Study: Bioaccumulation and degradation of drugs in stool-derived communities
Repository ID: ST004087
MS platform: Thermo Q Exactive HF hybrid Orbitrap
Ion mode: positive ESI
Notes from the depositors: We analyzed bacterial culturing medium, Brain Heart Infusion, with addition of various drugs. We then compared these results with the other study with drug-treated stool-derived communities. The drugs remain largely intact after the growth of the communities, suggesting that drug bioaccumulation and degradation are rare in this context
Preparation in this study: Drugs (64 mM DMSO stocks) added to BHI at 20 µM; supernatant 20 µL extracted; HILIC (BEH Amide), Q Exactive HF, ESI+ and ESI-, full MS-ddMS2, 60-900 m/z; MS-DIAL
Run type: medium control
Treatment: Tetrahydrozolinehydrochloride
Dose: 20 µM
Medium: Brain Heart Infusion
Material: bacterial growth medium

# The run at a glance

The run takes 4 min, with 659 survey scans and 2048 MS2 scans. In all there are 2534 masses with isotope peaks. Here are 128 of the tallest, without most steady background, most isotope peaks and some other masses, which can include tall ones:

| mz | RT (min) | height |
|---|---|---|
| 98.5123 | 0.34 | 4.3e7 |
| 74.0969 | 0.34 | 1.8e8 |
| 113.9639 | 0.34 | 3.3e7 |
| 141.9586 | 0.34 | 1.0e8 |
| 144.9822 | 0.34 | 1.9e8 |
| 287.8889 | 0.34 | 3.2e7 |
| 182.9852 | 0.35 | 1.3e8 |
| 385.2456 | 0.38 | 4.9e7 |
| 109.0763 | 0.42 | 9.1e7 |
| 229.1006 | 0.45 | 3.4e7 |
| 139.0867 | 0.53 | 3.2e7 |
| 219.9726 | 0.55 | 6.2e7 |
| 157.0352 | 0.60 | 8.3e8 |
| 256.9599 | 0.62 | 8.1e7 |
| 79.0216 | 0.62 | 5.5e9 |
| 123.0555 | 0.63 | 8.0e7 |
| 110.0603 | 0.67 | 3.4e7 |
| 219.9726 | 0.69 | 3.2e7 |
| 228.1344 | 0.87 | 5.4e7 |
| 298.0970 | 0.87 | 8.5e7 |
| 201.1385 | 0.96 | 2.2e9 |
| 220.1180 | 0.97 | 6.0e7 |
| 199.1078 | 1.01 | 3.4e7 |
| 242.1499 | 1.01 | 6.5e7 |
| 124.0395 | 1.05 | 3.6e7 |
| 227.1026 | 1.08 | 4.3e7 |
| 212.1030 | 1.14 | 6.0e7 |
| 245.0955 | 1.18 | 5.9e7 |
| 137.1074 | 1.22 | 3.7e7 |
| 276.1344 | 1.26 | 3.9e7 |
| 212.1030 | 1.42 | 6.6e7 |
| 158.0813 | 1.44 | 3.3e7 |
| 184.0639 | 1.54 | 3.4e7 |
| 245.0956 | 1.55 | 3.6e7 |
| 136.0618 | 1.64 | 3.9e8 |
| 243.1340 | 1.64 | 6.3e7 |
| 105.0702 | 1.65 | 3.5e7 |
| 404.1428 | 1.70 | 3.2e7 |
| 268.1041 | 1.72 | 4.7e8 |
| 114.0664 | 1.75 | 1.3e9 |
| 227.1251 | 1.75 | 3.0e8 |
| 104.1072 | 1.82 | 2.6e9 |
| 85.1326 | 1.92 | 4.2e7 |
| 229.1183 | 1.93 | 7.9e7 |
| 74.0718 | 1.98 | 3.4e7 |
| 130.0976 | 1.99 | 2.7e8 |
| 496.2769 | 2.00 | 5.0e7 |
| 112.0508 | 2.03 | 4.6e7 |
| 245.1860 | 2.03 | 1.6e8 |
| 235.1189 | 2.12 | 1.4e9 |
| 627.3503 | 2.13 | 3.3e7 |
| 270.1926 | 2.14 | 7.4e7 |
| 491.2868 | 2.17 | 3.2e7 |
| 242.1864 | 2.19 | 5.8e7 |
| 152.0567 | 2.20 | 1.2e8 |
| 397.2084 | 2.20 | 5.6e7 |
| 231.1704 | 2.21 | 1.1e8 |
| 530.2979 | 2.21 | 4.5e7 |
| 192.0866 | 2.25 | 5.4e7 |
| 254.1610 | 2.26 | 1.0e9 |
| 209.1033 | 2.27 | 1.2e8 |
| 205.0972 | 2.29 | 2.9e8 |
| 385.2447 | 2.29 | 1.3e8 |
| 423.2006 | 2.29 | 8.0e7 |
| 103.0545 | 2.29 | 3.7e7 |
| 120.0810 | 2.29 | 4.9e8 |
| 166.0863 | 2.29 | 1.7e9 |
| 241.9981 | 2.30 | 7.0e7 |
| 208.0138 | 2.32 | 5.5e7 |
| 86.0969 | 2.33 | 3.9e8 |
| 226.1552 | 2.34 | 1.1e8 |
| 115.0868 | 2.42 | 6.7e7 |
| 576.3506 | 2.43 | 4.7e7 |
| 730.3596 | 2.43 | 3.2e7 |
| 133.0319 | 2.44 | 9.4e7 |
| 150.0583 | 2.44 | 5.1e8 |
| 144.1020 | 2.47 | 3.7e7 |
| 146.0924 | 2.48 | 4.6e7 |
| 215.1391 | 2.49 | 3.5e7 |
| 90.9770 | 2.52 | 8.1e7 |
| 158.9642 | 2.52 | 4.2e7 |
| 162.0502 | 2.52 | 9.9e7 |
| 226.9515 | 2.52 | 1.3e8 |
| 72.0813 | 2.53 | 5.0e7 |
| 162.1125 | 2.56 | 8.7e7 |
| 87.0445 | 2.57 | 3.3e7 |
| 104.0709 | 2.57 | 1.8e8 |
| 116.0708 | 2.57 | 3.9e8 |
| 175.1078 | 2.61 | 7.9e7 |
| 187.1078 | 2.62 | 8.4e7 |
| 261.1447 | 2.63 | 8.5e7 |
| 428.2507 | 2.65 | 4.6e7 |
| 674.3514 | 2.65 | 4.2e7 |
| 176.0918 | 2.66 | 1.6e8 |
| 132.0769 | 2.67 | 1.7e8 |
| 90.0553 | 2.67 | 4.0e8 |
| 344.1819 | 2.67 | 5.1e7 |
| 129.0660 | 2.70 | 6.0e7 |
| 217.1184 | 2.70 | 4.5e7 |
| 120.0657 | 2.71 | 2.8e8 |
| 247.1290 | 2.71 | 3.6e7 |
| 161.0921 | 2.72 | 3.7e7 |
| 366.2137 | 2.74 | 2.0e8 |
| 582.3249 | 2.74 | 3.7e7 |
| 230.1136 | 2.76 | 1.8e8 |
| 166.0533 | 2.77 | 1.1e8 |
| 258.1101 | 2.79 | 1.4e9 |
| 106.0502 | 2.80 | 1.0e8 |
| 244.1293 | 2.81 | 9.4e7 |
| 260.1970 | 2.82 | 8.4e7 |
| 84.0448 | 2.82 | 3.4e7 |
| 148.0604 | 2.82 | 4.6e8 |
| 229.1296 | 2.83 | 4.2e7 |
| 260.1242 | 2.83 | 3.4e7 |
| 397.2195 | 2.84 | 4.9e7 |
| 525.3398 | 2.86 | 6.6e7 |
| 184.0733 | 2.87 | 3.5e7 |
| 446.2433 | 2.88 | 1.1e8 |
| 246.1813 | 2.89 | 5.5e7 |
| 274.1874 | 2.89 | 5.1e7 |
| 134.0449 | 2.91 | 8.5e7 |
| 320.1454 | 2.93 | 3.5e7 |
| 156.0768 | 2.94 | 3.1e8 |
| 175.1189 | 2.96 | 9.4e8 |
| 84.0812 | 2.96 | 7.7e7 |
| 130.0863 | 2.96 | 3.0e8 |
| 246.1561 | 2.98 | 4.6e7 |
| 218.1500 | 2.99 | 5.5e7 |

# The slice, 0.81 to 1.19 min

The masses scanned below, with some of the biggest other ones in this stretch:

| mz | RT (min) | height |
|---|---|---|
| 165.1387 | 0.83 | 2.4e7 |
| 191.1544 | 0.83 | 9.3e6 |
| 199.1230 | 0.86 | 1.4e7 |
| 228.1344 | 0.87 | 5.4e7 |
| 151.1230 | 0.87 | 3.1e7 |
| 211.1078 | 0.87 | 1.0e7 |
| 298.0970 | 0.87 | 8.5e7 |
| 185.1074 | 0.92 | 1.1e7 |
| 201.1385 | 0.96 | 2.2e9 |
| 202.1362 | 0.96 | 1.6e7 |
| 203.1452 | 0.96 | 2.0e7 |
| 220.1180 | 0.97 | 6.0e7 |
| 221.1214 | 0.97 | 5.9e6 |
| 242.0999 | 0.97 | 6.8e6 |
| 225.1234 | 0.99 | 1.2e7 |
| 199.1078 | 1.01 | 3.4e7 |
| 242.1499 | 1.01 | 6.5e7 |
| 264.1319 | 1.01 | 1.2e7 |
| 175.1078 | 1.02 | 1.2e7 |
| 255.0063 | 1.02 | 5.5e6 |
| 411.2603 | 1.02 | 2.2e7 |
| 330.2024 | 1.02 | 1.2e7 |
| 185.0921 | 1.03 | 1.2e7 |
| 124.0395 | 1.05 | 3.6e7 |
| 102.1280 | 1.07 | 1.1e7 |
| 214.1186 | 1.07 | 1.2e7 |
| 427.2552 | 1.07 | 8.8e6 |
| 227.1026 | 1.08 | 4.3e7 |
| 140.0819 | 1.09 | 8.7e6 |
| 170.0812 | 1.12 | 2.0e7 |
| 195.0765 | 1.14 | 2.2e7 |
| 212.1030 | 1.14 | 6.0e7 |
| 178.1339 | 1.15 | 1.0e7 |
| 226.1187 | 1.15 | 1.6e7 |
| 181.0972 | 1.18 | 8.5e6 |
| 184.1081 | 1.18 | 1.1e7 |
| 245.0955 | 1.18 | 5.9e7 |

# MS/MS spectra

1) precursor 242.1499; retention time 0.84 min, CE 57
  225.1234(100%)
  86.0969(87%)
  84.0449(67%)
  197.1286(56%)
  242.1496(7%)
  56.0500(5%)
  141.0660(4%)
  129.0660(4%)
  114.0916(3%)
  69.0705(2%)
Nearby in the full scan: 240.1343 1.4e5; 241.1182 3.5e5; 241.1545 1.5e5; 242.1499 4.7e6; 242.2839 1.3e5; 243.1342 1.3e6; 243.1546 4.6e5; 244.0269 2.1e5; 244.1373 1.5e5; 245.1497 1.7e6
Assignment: Tentatively CC(C)CC1NC(=O)C(CCC(N)=O)NC1=O or a related isomer (C11H19N3O3, [M+H]+). Estimated probability 0.63.
Annotated peaks: 56.0500: C3H6N+ (loss of C8H14N2O3); 84.0449: C4H6NO+ (loss of C7H14N2O2); 86.0969: C5H12N+ (loss of C6H8N2O3); 141.0660: C6H9N2O2+ (loss of C5H11NO); 197.1286: C10H17N2O2+ (loss of CH3NO); 225.1234: C11H17N2O3+ (loss of NH3); 242.1496: C11H20N3O3+ precursor

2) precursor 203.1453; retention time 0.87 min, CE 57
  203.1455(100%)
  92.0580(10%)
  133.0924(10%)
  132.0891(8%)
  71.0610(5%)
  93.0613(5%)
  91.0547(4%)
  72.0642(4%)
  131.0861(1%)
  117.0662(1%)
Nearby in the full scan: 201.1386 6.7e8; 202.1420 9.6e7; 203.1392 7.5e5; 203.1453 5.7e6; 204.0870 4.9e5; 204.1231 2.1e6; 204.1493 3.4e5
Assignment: Tentative composition C13H17N2+. The selected precursor is its M+2 isotope peak.

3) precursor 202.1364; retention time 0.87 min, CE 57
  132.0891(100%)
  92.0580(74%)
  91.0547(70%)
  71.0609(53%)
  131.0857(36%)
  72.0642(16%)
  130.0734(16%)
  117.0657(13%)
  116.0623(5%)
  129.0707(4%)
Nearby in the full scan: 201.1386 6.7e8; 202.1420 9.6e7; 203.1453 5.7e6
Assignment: By mass alone: 131.0857 C10H11+, 71.0609 C3H7N2+. No formula scored well. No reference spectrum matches. The spectrum may be mixed.

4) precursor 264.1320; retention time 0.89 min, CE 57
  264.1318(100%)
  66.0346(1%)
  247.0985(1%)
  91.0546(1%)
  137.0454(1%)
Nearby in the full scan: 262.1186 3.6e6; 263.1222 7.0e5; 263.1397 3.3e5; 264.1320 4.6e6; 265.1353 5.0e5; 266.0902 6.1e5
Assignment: Comes out with scan 1, and together they fit one molecule, C11H19N3O3, as [M+H]+ there and [M+Na]+ here. Tentatively CC(C)CC1NC(=O)C(CCC(N)=O)NC1=O or a related isomer (C11H19N3O3, [M+Na]+). This ion alone may not settle the call. Estimated probability 0.59.
Annotated peaks: 66.0346: C4H4N+ (loss of C7H15N2NaO3); 91.0546: C7H7+ (loss of C4H12N3NaO3); 264.1318: C11H19N3NaO3+ precursor

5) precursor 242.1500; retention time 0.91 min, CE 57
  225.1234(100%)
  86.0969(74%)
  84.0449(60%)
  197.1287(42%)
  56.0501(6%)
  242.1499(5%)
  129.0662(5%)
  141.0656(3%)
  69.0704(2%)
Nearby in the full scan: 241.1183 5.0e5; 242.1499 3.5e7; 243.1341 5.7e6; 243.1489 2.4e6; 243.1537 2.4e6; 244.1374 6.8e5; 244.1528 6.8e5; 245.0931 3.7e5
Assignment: Tentatively CC(C)CC1NC(=O)C(CCC(N)=O)NC1=O or a related isomer (C11H19N3O3, [M+H]+). Estimated probability 0.64. Class: Carboxylic acids and derivatives.
Annotated peaks: 56.0501: C3H6N+ (loss of C8H14N2O3); 84.0449: C4H6NO+ (loss of C7H14N2O2); 86.0969: C5H12N+ (loss of C6H8N2O3); 129.0662: C5H9N2O2+ (loss of C6H11NO); 197.1287: C10H17N2O2+ (loss of CH3NO); 225.1234: C11H17N2O3+ (loss of NH3); 242.1499: C11H20N3O3+ precursor

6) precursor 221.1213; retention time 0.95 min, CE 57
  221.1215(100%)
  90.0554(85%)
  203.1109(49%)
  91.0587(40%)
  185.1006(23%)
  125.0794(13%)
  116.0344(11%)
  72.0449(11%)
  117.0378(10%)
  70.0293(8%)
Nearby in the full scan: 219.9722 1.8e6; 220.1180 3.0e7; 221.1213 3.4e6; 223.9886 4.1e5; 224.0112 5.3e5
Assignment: The ion is C9H18NO5+. The selected precursor is its M+1 isotope peak.

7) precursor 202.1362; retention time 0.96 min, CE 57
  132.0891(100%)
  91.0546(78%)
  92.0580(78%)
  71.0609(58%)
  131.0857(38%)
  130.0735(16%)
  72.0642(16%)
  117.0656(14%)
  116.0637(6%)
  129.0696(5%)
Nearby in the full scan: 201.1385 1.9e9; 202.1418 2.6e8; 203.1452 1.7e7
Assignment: By mass alone: 131.0857 C10H11+, 91.0546 C7H7+, 71.0609 C3H7N2+. Often a marker: 91.0546 (benzyl or tropylium); isomers are possible. No formula scored well. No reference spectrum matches. The spectrum may be mixed.

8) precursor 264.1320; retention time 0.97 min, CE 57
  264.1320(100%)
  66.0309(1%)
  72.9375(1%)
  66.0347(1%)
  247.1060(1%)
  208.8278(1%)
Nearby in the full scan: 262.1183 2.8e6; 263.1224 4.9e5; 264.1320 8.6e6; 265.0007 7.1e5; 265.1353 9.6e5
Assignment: Comes out with scan 1, and the two masses fit one molecule, C11H19N3O3, as [M+H]+ there and [M+Na]+ here. Tentatively CC(C)CC1NC(=O)C(CCC(N)=O)NC1=O or a related isomer (C11H19N3O3, [M+Na]+). Estimated probability 0.59. Class: Carboxylic acids and derivatives. This ion alone may not settle the call.
Annotated peaks: 66.0309: C2H5NNa+ (loss of C9H14N2O3); 66.0347: C4H4N+ (loss of C7H15N2NaO3); 247.1060: C11H16N2NaO3+ (loss of NH3); 264.1320: C11H19N3NaO3+ precursor

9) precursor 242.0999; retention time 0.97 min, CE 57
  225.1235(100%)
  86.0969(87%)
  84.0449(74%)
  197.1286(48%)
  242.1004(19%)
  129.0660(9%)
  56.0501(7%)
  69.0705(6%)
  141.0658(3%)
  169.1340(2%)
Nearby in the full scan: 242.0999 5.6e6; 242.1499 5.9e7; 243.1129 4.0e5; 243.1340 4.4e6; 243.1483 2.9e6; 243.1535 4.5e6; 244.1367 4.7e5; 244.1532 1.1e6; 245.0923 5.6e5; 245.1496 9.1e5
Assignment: The ion is C9H17NNaO5+. This ion alone may not settle the call. Estimated probability 0.98. The spectrum may be mixed.
Annotated peaks: 56.0501: C3H6N+ (loss of C6H11NaO5); 69.0705: C5H9+ (loss of C4H8NNaO5); 84.0449: C4H6NO+ (loss of C5H11NaO4); 86.0969: C5H12N+ (loss of C4H5NaO5); 242.1004: C9H17NNaO5+ precursor

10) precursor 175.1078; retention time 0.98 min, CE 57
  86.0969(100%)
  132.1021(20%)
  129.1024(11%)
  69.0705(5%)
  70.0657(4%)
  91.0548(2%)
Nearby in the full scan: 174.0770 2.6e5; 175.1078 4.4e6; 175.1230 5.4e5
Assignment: Tentatively 2-(carbamoylamino)-3-methylpentanoic acid, CCC(C)C(NC(N)=O)C(=O)O or a related isomer (C7H14N2O3, [M+H]+). Estimated probability 0.51.
Possible structures for C7H14N2O3 [M+H]+ (probability): 2-(carbamoylamino)-3-methylpentanoic acid, CCC(C)C(NC(N)=O)C(=O)O (40%); CC(C)CC(NC(N)=O)C(=O)O (4%); something else (56%)
Annotated peaks: 69.0705: C5H9+ (loss of C2H6N2O3); 70.0657: C4H8N+ (loss of C3H7NO3); 86.0969: C5H12N+ (loss of C2H3NO3); 129.1024: C6H13N2O+ (loss of CH2O2); 132.1021: C6H14NO2+ (loss of HNCO)

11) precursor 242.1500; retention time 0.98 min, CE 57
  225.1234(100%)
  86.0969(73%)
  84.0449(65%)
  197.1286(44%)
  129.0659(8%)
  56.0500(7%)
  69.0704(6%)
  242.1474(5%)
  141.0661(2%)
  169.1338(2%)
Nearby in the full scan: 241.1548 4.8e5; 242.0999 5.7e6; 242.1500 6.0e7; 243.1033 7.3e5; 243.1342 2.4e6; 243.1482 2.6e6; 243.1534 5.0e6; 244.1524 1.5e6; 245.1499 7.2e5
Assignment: Tentatively CC(C)CC1NC(=O)C(CCC(N)=O)NC1=O or a related isomer (C11H19N3O3, [M+H]+). Estimated probability 0.64. Class: Carboxylic acids and derivatives.
Annotated peaks: 56.0500: C3H6N+ (loss of C8H14N2O3); 69.0704: C5H9+ (loss of C6H11N3O3); 84.0449: C4H6NO+ (loss of C7H14N2O2); 86.0969: C5H12N+ (loss of C6H8N2O3); 129.0659: C5H9N2O2+ (loss of C6H11NO); 197.1286: C10H17N2O2+ (loss of CH3NO); 225.1234: C11H17N2O3+ (loss of NH3)

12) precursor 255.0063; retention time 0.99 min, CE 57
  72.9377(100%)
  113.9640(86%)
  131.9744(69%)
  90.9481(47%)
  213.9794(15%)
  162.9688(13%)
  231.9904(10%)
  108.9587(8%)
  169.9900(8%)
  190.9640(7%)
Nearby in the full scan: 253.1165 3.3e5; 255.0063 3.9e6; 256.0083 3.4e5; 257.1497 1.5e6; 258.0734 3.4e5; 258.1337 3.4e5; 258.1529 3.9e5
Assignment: Reads as inorganic or metal-containing ion. Estimated probability 0.80.

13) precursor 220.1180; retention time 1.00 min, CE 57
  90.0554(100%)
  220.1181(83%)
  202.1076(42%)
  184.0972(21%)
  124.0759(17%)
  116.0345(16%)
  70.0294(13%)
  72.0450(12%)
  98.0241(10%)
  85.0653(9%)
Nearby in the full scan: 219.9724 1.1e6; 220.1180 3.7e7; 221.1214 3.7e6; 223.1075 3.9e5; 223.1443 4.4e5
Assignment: [M+H]+, C9H17NO5, CC(C)(CO)C(O)C(=O)NCCC(=O)O, pantothenic acid [level 2]. Class: Organic oxygen compounds > Organooxygen compounds.
Annotated peaks: 70.0294: C3H4NO+ (loss of C6H14O4); 72.0450: C3H6NO+ (loss of C6H12O4); 85.0653: C5H9O+ (loss of C4H9NO4); 90.0554: C3H8NO2+ (loss of C6H10O3); 98.0241: C4H4NO2+; 116.0345: C4H6NO3+ from *C(=O)NCCC(=O)O; 124.0759: C7H10NO+; 184.0972: C9H14NO3+ (loss of 2 H2O); 202.1076: C9H16NO4+ (loss of H2O); 220.1181: C9H18NO5+ precursor

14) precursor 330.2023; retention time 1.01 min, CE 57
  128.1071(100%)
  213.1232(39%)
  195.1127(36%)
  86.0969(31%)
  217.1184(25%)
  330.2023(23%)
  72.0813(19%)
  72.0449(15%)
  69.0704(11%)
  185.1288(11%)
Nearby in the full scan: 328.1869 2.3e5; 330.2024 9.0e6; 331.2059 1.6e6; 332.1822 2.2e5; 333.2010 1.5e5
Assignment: C15H28N3O5+; most likely C15H27N3O5 as [M+H]+. No structure assigned. Estimated probability 0.86. Class: Carboxylic acids and derivatives.
Annotated peaks: 69.0704: C5H9+; 72.0449: C3H6NO+; 72.0813: C4H10N+; 86.0969: C5H12N+; 128.1071: C7H14NO+; 185.1288: C9H17N2O2+ (loss of C6H11NO3); 195.1127: C10H15N2O2+ (loss of C5H13NO3); 213.1232: C10H17N2O3+ (loss of C5H11NO2); 217.1184: C9H17N2O4+ (loss of C6H11NO); 330.2023: C15H28N3O5+ precursor

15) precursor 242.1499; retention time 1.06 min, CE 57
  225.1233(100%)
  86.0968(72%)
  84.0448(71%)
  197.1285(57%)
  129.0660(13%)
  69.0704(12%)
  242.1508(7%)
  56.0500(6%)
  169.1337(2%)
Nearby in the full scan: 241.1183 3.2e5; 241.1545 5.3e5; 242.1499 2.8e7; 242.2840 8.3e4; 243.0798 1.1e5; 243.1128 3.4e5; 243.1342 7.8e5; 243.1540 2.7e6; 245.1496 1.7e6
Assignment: Tentatively CC(C)CC1NC(=O)C(CCC(N)=O)NC1=O or a related isomer (C11H19N3O3, [M+H]+). Estimated probability 0.63. Class: Carboxylic acids and derivatives.
Annotated peaks: 56.0500: C3H6N+ (loss of C8H14N2O3); 69.0704: C5H9+ (loss of C6H11N3O3); 84.0448: C4H6NO+ (loss of C7H14N2O2); 86.0968: C5H12N+ (loss of C6H8N2O3); 129.0660: C5H9N2O2+ (loss of C6H11NO); 197.1285: C10H17N2O2+ (loss of CH3NO); 225.1233: C11H17N2O3+ (loss of NH3); 242.1508: C11H20N3O3+ precursor

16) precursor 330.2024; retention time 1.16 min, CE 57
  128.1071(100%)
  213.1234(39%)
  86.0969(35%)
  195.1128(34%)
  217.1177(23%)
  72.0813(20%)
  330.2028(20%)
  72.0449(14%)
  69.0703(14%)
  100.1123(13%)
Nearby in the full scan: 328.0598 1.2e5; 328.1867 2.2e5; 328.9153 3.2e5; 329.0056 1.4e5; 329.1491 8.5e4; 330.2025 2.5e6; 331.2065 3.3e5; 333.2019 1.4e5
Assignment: C15H28N3O5+; most likely C15H27N3O5 as [M+H]+. No structure assigned. Estimated probability 0.86. Class: Carboxylic acids and derivatives.
Annotated peaks: 69.0703: C5H9+; 72.0449: C3H6NO+; 72.0813: C4H10N+; 86.0969: C5H12N+; 100.1123: C6H14N+; 128.1071: C7H14NO+; 195.1128: C10H15N2O2+ (loss of C5H13NO3); 213.1234: C10H17N2O3+ (loss of C5H11NO2); 330.2028: C15H28N3O5+ precursor

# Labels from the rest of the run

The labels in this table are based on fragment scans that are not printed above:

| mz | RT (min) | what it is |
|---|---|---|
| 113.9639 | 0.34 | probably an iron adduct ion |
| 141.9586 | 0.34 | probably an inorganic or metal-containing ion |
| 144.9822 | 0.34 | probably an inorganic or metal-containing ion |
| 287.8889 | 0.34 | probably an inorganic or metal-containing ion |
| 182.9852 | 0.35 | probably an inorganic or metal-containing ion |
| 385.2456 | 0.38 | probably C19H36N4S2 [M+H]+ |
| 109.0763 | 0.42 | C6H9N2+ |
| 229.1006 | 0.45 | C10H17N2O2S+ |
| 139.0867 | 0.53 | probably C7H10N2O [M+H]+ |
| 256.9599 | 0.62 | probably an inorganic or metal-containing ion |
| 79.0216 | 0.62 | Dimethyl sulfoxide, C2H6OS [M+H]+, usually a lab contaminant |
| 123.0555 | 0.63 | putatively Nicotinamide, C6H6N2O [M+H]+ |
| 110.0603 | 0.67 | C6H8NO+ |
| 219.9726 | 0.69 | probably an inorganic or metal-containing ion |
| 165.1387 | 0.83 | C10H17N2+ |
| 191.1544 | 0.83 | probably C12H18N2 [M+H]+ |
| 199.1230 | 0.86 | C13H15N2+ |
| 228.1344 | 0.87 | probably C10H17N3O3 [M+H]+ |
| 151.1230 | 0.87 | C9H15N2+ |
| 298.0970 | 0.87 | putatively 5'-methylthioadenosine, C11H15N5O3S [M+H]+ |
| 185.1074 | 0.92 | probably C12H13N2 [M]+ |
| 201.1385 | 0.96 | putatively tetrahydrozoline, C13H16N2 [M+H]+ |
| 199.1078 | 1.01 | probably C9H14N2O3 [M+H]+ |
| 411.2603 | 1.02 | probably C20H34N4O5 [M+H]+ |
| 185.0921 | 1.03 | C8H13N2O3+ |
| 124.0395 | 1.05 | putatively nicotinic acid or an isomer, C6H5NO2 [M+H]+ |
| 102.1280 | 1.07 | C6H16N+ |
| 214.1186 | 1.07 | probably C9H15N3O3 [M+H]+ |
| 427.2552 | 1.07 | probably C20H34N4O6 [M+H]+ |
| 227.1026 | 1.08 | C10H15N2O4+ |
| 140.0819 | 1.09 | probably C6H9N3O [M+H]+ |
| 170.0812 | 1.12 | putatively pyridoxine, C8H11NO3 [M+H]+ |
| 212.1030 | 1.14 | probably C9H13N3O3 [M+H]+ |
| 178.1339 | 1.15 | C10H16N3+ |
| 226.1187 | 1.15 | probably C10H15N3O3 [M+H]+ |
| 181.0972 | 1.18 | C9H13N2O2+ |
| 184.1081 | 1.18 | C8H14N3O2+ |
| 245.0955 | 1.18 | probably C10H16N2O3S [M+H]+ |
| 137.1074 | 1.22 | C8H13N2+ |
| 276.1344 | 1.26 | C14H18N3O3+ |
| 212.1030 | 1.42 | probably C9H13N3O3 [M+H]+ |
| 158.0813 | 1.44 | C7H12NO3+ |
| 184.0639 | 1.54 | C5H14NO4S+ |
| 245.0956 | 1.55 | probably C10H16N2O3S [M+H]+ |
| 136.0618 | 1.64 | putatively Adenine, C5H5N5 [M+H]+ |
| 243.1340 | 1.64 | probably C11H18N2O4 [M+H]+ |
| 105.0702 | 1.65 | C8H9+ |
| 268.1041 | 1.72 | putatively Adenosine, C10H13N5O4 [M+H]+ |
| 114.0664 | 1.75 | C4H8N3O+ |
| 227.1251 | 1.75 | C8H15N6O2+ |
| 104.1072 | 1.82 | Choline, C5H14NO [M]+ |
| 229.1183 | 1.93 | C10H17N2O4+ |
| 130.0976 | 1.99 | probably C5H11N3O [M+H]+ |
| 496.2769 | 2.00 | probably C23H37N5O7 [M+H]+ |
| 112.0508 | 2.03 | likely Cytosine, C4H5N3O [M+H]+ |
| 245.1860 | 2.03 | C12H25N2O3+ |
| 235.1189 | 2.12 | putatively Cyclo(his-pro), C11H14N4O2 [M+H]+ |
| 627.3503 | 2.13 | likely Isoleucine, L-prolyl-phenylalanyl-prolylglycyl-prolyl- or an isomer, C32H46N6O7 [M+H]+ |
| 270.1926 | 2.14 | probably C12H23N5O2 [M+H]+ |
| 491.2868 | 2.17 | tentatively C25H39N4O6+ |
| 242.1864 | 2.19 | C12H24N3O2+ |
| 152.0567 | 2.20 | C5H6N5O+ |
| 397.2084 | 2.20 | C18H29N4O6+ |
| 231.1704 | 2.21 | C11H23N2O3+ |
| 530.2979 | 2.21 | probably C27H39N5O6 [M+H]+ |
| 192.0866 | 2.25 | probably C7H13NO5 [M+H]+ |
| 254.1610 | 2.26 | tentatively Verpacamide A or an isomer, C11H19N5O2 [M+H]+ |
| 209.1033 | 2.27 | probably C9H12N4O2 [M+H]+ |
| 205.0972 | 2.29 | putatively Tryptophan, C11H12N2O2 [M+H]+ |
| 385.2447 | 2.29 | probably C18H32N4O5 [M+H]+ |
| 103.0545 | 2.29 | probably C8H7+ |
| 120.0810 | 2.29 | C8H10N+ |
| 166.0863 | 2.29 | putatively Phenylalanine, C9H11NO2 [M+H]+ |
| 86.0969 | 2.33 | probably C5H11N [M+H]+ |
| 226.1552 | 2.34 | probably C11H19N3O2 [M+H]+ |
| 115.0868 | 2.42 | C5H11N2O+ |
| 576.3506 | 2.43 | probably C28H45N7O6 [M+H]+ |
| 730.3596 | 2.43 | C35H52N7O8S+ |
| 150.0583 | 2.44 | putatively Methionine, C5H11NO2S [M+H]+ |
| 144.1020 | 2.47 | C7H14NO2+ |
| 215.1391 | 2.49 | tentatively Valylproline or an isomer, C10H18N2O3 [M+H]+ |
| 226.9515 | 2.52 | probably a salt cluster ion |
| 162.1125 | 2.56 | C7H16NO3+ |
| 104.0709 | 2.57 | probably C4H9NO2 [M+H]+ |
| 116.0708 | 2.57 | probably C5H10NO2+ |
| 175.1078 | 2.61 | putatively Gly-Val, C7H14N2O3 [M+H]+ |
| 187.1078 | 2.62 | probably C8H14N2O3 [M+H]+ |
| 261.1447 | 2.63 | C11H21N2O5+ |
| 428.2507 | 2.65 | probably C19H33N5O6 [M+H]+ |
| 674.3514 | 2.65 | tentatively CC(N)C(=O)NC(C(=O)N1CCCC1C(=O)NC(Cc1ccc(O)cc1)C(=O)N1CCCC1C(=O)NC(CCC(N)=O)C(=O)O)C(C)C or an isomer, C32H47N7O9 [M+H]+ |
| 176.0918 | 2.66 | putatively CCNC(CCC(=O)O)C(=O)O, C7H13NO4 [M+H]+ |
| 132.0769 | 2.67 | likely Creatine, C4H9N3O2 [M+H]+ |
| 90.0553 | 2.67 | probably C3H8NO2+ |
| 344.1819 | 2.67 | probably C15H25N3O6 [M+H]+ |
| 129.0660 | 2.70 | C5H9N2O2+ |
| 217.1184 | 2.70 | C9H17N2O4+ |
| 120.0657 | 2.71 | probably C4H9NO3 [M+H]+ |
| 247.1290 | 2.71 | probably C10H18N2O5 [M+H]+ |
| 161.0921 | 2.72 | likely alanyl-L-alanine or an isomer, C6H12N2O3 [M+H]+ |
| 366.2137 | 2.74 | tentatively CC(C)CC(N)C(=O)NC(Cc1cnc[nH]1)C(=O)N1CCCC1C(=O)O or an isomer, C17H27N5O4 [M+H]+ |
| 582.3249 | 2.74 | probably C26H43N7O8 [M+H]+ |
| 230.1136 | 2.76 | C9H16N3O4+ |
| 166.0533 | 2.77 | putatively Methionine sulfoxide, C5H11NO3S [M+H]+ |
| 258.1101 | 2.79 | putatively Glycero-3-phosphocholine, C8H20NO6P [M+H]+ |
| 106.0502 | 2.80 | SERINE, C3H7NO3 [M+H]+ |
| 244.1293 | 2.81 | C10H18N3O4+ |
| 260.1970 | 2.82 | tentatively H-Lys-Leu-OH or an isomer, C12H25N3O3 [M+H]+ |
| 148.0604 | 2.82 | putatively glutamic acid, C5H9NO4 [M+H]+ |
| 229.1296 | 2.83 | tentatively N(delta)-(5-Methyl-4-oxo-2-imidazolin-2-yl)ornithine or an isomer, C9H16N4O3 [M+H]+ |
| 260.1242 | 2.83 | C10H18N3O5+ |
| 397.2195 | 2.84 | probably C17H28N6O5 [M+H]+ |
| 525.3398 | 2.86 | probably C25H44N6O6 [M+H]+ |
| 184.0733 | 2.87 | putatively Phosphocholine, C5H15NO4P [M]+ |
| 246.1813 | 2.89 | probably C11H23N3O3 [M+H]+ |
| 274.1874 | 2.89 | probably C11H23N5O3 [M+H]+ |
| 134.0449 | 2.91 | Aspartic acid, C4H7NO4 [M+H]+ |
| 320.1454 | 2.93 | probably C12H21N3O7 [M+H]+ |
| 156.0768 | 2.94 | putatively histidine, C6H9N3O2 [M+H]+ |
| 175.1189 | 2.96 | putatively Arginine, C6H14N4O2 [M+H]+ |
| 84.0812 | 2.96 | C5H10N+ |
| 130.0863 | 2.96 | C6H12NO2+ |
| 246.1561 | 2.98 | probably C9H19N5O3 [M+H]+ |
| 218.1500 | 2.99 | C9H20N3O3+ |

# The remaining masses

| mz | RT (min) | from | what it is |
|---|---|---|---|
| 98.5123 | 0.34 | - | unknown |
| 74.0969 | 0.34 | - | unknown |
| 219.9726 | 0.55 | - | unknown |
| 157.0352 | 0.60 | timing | probably [2M+H]+ of the molecule that gives 79.0216 (Dimethyl sulfoxide), usually a lab contaminant |
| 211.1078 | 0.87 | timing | probably [M+H-NH3]+ of the molecule that gives 228.1344 (C10H17N3O3) |
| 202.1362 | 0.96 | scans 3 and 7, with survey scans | probably an isotope peak of 201.1385 |
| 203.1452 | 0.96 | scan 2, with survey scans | probably an isotope peak of 201.1385 |
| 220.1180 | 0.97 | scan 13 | putatively pantothenic acid, C9H17NO5 [M+H]+ |
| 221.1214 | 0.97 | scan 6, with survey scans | probably an isotope peak of 220.1180 |
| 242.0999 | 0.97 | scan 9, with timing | probably [M+Na]+ of the molecule that gives 220.1180 (putatively pantothenic acid) |
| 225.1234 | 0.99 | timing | probably [M+H-NH3]+ of the molecule that gives 242.1499 (tentatively CC(C)CC1NC(=O)C(CCC(N)=O)NC1=O or an isomer) |
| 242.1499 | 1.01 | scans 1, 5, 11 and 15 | tentatively CC(C)CC1NC(=O)C(CCC(N)=O)NC1=O or an isomer, C11H19N3O3 [M+H]+ |
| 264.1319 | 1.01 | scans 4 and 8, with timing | probably [M+Na]+ of the molecule that gives 242.1499 (tentatively CC(C)CC1NC(=O)C(CCC(N)=O)NC1=O or an isomer) |
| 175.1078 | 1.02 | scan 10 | tentatively 2-(carbamoylamino)-3-methylpentanoic acid or an isomer, C7H14N2O3 [M+H]+ |
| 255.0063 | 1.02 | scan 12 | probably an inorganic or metal-containing ion |
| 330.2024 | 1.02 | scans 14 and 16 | probably C15H27N3O5 [M+H]+ |
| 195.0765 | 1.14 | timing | probably [M+H-NH3]+ of the molecule that gives 212.1030 (C9H13N3O3) |
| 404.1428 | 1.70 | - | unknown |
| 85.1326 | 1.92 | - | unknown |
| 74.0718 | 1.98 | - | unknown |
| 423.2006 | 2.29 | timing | probably [M+K]+ of the molecule that gives 385.2447 (C18H32N4O5) |
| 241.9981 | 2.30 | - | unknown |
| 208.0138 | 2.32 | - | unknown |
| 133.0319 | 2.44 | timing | probably [M+H-NH3]+ of the molecule that gives 150.0583 (putatively Methionine) |
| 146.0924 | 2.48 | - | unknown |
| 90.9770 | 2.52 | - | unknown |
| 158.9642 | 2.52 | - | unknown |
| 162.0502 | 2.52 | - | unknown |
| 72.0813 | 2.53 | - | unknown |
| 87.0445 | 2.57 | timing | probably [M+H-NH3]+ of the molecule that gives 104.0709 (C4H9NO2) |
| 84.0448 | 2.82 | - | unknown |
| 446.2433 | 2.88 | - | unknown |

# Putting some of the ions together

- At 0.62 min, 2 masses probably come from one molecule, Dimethyl sulfoxide (C2H6OS), usually a lab contaminant: 79.0216 [M+H]+ and 157.0352 [2M+H]+.
- At 0.87 min, 2 masses probably come from one molecule, C10H17N3O3: 228.1344 [M+H]+ and 211.1078 [M+H-NH3]+.
- At 0.97 min, 2 masses probably come from one molecule, putatively pantothenic acid (C9H17NO5): 220.1180 [M+H]+ and 242.0999 [M+Na]+.
- At 1.01 min, 3 masses probably come from one molecule, tentatively CC(C)CC1NC(=O)C(CCC(N)=O)NC1=O or an isomer (C11H19N3O3): 242.1499 [M+H]+, 264.1319 [M+Na]+ and 225.1234 [M+H-NH3]+.
- At 1.14 min, 2 masses probably come from one molecule, C9H13N3O3: 212.1030 [M+H]+ and 195.0765 [M+H-NH3]+.
- At 2.29 min, 2 masses probably come from one molecule, C18H32N4O5: 385.2447 [M+H]+ and 423.2006 [M+K]+.
- At 2.44 min, 2 masses probably come from one molecule, putatively Methionine (C5H11NO2S): 150.0583 [M+H]+ and 133.0319 [M+H-NH3]+.
- At 2.57 min, 2 masses probably come from one molecule, C4H9NO2: 104.0709 [M+H]+ and 87.0445 [M+H-NH3]+.